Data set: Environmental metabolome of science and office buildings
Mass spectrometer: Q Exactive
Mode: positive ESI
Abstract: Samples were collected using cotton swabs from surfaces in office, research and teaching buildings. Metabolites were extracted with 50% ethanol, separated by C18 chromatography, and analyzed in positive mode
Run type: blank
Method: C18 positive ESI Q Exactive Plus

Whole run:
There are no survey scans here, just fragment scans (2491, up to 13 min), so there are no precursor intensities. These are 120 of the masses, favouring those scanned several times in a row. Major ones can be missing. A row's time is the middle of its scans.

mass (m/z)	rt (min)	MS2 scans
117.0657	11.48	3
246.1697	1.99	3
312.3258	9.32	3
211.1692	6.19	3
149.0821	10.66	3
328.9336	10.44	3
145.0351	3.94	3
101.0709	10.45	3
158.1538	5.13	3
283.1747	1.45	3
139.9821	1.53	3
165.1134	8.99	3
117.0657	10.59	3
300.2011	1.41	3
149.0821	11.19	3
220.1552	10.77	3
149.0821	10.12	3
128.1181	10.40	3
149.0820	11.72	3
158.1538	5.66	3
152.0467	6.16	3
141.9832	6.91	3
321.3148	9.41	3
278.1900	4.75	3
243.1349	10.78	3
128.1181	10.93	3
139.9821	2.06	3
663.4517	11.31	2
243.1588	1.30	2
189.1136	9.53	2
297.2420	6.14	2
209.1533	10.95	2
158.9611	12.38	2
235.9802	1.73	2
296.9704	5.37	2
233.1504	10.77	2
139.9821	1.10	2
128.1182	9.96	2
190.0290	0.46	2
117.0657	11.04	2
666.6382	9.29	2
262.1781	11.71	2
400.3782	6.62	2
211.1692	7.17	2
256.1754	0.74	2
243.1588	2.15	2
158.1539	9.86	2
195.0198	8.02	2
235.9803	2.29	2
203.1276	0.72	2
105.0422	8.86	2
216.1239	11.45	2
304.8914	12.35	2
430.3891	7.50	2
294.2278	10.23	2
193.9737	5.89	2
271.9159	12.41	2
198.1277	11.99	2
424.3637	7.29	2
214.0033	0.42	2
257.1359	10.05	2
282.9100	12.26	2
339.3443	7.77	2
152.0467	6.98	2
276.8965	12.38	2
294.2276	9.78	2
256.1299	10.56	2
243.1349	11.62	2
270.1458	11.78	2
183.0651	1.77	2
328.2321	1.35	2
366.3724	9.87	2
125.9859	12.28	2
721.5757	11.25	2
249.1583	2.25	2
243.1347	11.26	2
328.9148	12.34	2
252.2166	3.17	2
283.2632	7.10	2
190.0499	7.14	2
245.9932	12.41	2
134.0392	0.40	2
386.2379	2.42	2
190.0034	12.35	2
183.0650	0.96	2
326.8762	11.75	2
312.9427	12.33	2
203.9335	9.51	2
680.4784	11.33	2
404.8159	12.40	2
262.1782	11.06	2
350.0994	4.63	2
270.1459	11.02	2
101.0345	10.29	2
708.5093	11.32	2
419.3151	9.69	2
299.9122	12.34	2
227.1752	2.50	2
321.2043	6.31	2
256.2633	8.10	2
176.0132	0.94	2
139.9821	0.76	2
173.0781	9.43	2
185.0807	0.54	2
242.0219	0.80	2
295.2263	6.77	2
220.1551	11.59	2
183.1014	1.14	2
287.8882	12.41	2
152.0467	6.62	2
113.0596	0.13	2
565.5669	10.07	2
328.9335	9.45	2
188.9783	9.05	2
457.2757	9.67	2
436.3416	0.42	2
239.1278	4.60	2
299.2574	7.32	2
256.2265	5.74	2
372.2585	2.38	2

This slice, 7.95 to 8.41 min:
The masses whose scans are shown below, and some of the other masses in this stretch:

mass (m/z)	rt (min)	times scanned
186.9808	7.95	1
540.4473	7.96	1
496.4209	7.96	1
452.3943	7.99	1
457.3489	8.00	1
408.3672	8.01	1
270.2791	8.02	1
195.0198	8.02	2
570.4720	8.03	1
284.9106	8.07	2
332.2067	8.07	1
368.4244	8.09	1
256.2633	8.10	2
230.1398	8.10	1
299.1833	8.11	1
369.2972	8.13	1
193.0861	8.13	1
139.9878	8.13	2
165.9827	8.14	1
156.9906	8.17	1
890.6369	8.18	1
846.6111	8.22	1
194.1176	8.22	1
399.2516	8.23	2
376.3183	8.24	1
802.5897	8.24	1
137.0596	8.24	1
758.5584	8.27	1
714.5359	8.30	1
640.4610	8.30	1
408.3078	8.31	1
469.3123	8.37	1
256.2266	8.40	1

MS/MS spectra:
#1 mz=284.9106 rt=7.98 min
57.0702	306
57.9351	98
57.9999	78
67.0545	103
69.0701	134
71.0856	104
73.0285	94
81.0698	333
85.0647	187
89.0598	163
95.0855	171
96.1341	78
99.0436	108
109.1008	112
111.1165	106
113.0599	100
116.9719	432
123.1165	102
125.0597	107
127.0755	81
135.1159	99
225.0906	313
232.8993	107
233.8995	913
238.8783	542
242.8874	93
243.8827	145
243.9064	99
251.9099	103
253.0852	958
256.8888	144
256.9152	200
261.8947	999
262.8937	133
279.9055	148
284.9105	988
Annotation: Reads as inorganic or metal-containing ion. A better scan would help confirm this.

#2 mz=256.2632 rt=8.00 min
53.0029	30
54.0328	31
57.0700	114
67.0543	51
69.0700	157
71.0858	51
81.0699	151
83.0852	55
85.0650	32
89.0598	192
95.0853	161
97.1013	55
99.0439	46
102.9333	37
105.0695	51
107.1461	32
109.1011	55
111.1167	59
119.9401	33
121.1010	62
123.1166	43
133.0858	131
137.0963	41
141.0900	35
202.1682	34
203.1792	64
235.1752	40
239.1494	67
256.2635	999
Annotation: Best ion formula, uncertain: C16H34NO+.
Peak formulas, by exact mass:
  m/z 54.0328 C3H4N+
  m/z 57.0700 C4H9+
  m/z 67.0543 C5H7+
  m/z 69.0700 C5H9+
  m/z 71.0858 C5H11+
  m/z 81.0699 C6H9+
  m/z 83.0852 C6H11+
  m/z 85.0650 C5H9O+
  m/z 95.0853 C7H11+
  m/z 97.1013 C7H13+
  m/z 109.1011 C8H13+
  m/z 111.1167 C8H15+
  m/z 121.1010 C9H13+
  m/z 123.1166 C9H15+
  m/z 256.2635 precursor

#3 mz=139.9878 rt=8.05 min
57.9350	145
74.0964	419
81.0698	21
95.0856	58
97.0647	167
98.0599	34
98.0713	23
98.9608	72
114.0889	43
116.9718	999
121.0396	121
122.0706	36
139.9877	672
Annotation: Reads as inorganic or metal-containing ion. A better scan would help confirm this.

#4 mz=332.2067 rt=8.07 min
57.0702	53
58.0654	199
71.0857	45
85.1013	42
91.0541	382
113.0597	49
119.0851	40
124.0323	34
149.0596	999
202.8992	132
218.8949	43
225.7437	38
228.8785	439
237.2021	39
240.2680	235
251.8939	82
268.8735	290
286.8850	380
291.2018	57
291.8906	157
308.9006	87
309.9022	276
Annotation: Best ion formula, uncertain: C16H30NO6+. This spectrum alone may not be enough to confirm it.

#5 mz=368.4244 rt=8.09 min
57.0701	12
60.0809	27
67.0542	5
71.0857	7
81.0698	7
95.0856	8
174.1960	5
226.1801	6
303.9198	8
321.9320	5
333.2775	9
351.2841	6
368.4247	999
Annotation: Best ion formula, uncertain: C25H54N+. A better scan would help confirm this.

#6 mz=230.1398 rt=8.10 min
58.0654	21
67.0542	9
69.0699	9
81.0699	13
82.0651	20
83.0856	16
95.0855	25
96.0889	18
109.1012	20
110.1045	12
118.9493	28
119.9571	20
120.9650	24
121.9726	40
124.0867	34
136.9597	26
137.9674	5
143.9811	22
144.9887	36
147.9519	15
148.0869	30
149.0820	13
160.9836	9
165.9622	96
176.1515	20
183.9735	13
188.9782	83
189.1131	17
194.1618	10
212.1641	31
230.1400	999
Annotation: Best ion formula, uncertain: C12H16N5+. This spectrum alone may not be enough to confirm it.

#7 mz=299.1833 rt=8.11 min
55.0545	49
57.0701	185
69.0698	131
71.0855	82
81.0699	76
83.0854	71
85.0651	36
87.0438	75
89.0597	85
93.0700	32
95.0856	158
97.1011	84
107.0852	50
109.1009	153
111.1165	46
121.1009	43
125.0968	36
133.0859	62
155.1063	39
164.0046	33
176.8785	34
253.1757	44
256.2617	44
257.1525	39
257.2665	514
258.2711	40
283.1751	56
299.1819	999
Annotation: Best ion formula, uncertain: C14H28NaO5+. A better scan would help confirm this.
Candidates for C14H28O5 [M+Na]+, with the chance of each:
  2,3,14-trihydroxytetradecanoic acid, O=C(O)C(O)C(O)CCCCCCCCCCCO (0.12)
  not listed (0.88)
Peak formulas, by exact mass:
  m/z 55.0545 C4H7+
  m/z 57.0701 C4H9+
  m/z 69.0698 C5H9+
  m/z 71.0855 C5H11+
  m/z 81.0699 C6H9+
  m/z 83.0854 C6H11+
  m/z 85.0651 C5H9O+
  m/z 87.0438 C4H7O2+
  m/z 89.0597 C4H9O2+
  m/z 93.0700 C7H9+
  m/z 95.0856 C7H11+
  m/z 97.1011 C7H13+
  m/z 107.0852 C8H11+
  m/z 109.1009 C8H13+
  m/z 111.1165 C8H15+
  m/z 121.1009 C9H13+
  m/z 125.0968 C8H13O+
  m/z 133.0859 C6H13O3+
  m/z 155.1063 C9H15O2+
  m/z 299.1819 precursor

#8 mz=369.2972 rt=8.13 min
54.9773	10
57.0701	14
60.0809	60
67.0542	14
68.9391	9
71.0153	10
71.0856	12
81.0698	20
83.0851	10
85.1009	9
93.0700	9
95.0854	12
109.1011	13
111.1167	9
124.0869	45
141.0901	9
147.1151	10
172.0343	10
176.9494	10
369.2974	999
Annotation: Ion formula C20H42NaO4+; adduct and structure open. Another ion of the same compound would help confirm this.

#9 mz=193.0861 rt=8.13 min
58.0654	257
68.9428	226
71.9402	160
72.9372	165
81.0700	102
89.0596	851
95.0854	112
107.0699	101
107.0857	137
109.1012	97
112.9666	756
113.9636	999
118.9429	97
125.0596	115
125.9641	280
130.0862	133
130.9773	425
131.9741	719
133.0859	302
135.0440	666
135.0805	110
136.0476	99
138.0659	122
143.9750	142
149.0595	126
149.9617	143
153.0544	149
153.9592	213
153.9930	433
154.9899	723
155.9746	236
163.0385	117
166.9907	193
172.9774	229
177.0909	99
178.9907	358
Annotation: Best ion formula, uncertain: C11H13O3+. Much of the strong signal is not assigned to this ion.

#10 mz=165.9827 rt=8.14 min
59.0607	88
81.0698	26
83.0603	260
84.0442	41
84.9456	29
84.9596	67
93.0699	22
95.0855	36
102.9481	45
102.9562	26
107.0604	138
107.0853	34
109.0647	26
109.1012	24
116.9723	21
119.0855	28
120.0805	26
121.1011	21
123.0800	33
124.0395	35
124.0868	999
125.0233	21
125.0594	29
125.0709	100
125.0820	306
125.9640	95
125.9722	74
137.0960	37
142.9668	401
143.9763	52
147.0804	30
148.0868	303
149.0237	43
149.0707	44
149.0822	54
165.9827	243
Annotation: No confident match or formula.

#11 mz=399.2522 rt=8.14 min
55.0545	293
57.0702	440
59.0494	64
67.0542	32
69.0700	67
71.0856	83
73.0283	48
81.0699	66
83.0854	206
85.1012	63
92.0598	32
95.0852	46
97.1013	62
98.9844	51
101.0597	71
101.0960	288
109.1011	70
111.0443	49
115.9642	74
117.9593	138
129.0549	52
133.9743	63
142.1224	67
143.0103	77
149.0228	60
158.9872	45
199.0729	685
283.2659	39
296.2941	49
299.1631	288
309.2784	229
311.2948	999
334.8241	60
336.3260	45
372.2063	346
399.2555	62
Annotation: Likely Tri(butoxyethyl)phosphate, CCCCOCCOP(=O)(OCCOCCCC)OCCOCCCC (C18H39O7P, [M+H]+).

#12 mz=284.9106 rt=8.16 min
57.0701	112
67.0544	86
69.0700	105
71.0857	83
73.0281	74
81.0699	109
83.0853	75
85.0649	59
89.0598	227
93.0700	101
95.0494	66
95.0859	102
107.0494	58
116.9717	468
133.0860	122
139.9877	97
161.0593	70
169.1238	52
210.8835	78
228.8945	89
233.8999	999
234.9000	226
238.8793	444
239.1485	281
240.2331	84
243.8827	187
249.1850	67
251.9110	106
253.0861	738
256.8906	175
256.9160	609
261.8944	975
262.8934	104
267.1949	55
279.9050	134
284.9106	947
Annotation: Reads as inorganic or metal-containing ion.

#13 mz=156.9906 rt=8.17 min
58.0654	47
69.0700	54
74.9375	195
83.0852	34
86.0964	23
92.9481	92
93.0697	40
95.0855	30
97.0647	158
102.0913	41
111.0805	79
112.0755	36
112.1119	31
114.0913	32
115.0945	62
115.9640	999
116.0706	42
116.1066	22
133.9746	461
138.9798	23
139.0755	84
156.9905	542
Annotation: Reads as inorganic or metal-containing ion. A better scan would help confirm this.

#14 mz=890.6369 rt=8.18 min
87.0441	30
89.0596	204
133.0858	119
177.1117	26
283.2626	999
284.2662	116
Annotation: [M+NH4]+ of C44H88O16; probably CCCCCCCCCCCCCCCC(=O)OCCOCCOCCOCCOCCOCCOCCOCCOCCOCCOCCOCCOCCOCCO or a near isomer.
Peak formulas, by exact mass:
  m/z 89.0596 C4H9O2+
  m/z 133.0858 C6H13O3+
  m/z 283.2626 C18H35O2+

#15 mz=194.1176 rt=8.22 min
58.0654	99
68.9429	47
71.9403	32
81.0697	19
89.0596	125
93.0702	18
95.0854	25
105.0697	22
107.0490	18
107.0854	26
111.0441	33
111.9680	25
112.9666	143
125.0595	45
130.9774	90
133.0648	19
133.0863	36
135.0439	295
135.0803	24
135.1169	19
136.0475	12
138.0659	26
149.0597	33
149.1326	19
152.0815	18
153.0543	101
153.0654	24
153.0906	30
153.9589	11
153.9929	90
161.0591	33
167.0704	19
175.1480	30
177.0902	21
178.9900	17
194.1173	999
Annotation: Likely formula C11H15NO2 ([M+H]+, ion C11H16NO2+).
Candidates for C11H15NO2 [M+H]+, with the chance of each:
  3,4-Methylenedioxy-N-methylamphetamine (MDMA), CNC(C)Cc1ccc2c(c1)OCO2 (0.07)
  1,3-Benzodioxolylbutanamine, CCC(N)Cc1ccc2c(c1)OCO2 (0.05)
  CC(N)C(C)c1ccc2cc1OCO2 (0.05)
  not listed (0.83)
Peak formulas, by exact mass:
  m/z 58.0654 C3H8N+
  m/z 81.0697 C6H9+
  m/z 93.0702 C7H9+
  m/z 95.0854 C7H11+ (loss of C4H5NO2)
  m/z 105.0697 C8H9+ (loss of C3H7NO2)
  m/z 107.0490 C7H7O+ (loss of C4H9NO)
  m/z 107.0854 C8H11+ (loss of C3H5NO2)
  m/z 111.0441 C6H7O2+ (loss of C5H9N)
  m/z 125.0595 C7H9O2+ (loss of C4H7N)
  m/z 133.0648 C9H9O+ (loss of C2H7NO)
  m/z 135.0439 C8H7O2+ (loss of C3H9N)
  m/z 135.0803 C9H11O+ (loss of C2H5NO)
  m/z 135.1169 C10H15+ (loss of CHNO2)
  m/z 149.0597 C9H9O2+ (loss of C2H7N)
  m/z 153.0906 C9H13O2+ (loss of C2H3N)
  m/z 177.0902 C11H13O2+ (loss of NH3)
  m/z 194.1173 precursor

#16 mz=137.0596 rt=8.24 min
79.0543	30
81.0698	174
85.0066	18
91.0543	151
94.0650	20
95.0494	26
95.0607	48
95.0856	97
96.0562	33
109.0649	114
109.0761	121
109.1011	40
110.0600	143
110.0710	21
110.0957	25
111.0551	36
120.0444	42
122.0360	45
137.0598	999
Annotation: Likely formula C8H8O2 ([M+H]+, ion C8H9O2+).

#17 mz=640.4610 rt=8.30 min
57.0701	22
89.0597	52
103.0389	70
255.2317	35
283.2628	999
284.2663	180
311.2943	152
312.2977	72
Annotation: Tentatively CCCCCCCCCCCCCCCC(=O)OCCOCCOCCOCCOCCOCCOCCOCC(=O)O or a related isomer (C32H62O11, [M+NH4]+).
Peak formulas, by exact mass:
  m/z 89.0597 C4H9O2+
  m/z 103.0389 C4H7O3+
  m/z 283.2628 C18H35O2+
  m/z 311.2943 C20H39O2+

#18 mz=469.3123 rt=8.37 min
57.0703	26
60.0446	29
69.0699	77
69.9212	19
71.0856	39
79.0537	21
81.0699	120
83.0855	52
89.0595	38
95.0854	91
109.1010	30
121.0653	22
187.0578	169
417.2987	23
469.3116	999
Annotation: Small ions: 109.1010 C8H13+, 95.0854 C7H11+, 89.0595 C4H9O2+, 83.0855 C6H11+, 81.0699 C6H9+, 79.0537 C6H7+, 71.0856 C5H11+, 69.0699 C5H9+, 60.0446 C2H6NO+, 57.0703 C4H9+. Often a marker: 89.0595 (polyethylene glycol unit); isomers are possible.

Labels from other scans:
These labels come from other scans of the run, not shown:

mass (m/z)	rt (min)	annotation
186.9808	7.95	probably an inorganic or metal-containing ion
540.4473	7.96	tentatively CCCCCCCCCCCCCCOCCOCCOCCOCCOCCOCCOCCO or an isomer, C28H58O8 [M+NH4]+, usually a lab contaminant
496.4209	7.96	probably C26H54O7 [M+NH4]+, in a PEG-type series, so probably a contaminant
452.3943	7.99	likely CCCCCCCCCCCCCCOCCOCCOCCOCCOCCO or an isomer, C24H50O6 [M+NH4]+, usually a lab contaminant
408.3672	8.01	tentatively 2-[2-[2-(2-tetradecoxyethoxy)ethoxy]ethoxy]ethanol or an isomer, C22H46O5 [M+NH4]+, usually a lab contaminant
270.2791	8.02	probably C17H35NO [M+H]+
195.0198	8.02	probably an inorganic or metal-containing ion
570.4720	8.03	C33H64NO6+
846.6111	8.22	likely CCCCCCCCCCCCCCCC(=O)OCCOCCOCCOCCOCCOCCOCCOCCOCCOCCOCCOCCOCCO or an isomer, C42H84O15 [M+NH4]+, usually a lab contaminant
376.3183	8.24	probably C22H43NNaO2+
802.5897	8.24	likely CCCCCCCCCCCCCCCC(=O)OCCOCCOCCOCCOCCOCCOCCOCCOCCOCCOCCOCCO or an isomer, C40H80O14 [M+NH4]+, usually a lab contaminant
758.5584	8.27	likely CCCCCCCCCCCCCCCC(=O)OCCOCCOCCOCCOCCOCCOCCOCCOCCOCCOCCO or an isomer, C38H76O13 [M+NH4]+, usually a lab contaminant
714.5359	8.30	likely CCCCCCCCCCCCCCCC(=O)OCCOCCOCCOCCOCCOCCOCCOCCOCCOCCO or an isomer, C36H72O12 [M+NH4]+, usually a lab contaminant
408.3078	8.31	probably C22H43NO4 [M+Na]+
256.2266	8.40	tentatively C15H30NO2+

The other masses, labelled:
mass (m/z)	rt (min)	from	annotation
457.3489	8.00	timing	probably [M+Na]+ of the molecule that gives 452.3943 (likely CCCCCCCCCCCCCCOCCOCCOCCOCCOCCO or an isomer), usually a lab contaminant
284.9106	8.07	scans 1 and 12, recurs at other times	probably an inorganic or metal-containing ion (perhaps background, or a peak's tail)
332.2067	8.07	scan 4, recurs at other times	tentatively C16H30NO6+ (perhaps background, or a peak's tail)
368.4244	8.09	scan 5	tentatively C25H54N+
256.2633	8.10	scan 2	tentatively C16H34NO+
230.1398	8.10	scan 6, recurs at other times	tentatively C12H16N5+ (perhaps background, or a peak's tail)
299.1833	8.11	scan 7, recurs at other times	tentatively C14H28NaO5+ (perhaps background, or a peak's tail)
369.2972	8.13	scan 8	probably C20H42NaO4+
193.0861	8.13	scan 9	tentatively C11H13O3+ (the spectrum may be mixed)
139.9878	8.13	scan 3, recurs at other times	probably an inorganic or metal-containing ion (perhaps background, or a peak's tail)
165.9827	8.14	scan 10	unknown
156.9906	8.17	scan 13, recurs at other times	probably an inorganic or metal-containing ion (perhaps background, or a peak's tail)
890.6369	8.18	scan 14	likely CCCCCCCCCCCCCCCC(=O)OCCOCCOCCOCCOCCOCCOCCOCCOCCOCCOCCOCCOCCOCCO or an isomer, C44H88O16 [M+NH4]+, usually a lab contaminant
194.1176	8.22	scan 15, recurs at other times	probably C11H15NO2 [M+H]+ (perhaps background, or a peak's tail)
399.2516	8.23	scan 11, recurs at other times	likely Tri(butoxyethyl)phosphate, C18H39O7P [M+H]+, usually a lab contaminant (perhaps background, or a peak's tail)
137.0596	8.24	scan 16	probably C8H8O2 [M+H]+
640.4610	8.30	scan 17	tentatively CCCCCCCCCCCCCCCC(=O)OCCOCCOCCOCCOCCOCCOCCOCC(=O)O or an isomer, C32H62O11 [M+NH4]+, usually a lab contaminant
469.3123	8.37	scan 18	unknown

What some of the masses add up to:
- At 7.99 min, 2 masses probably come from one molecule, likely CCCCCCCCCCCCCCOCCOCCOCCOCCOCCO or an isomer (C24H50O6), usually a lab contaminant: 452.3943 [M+NH4]+ and 457.3489 [M+Na]+.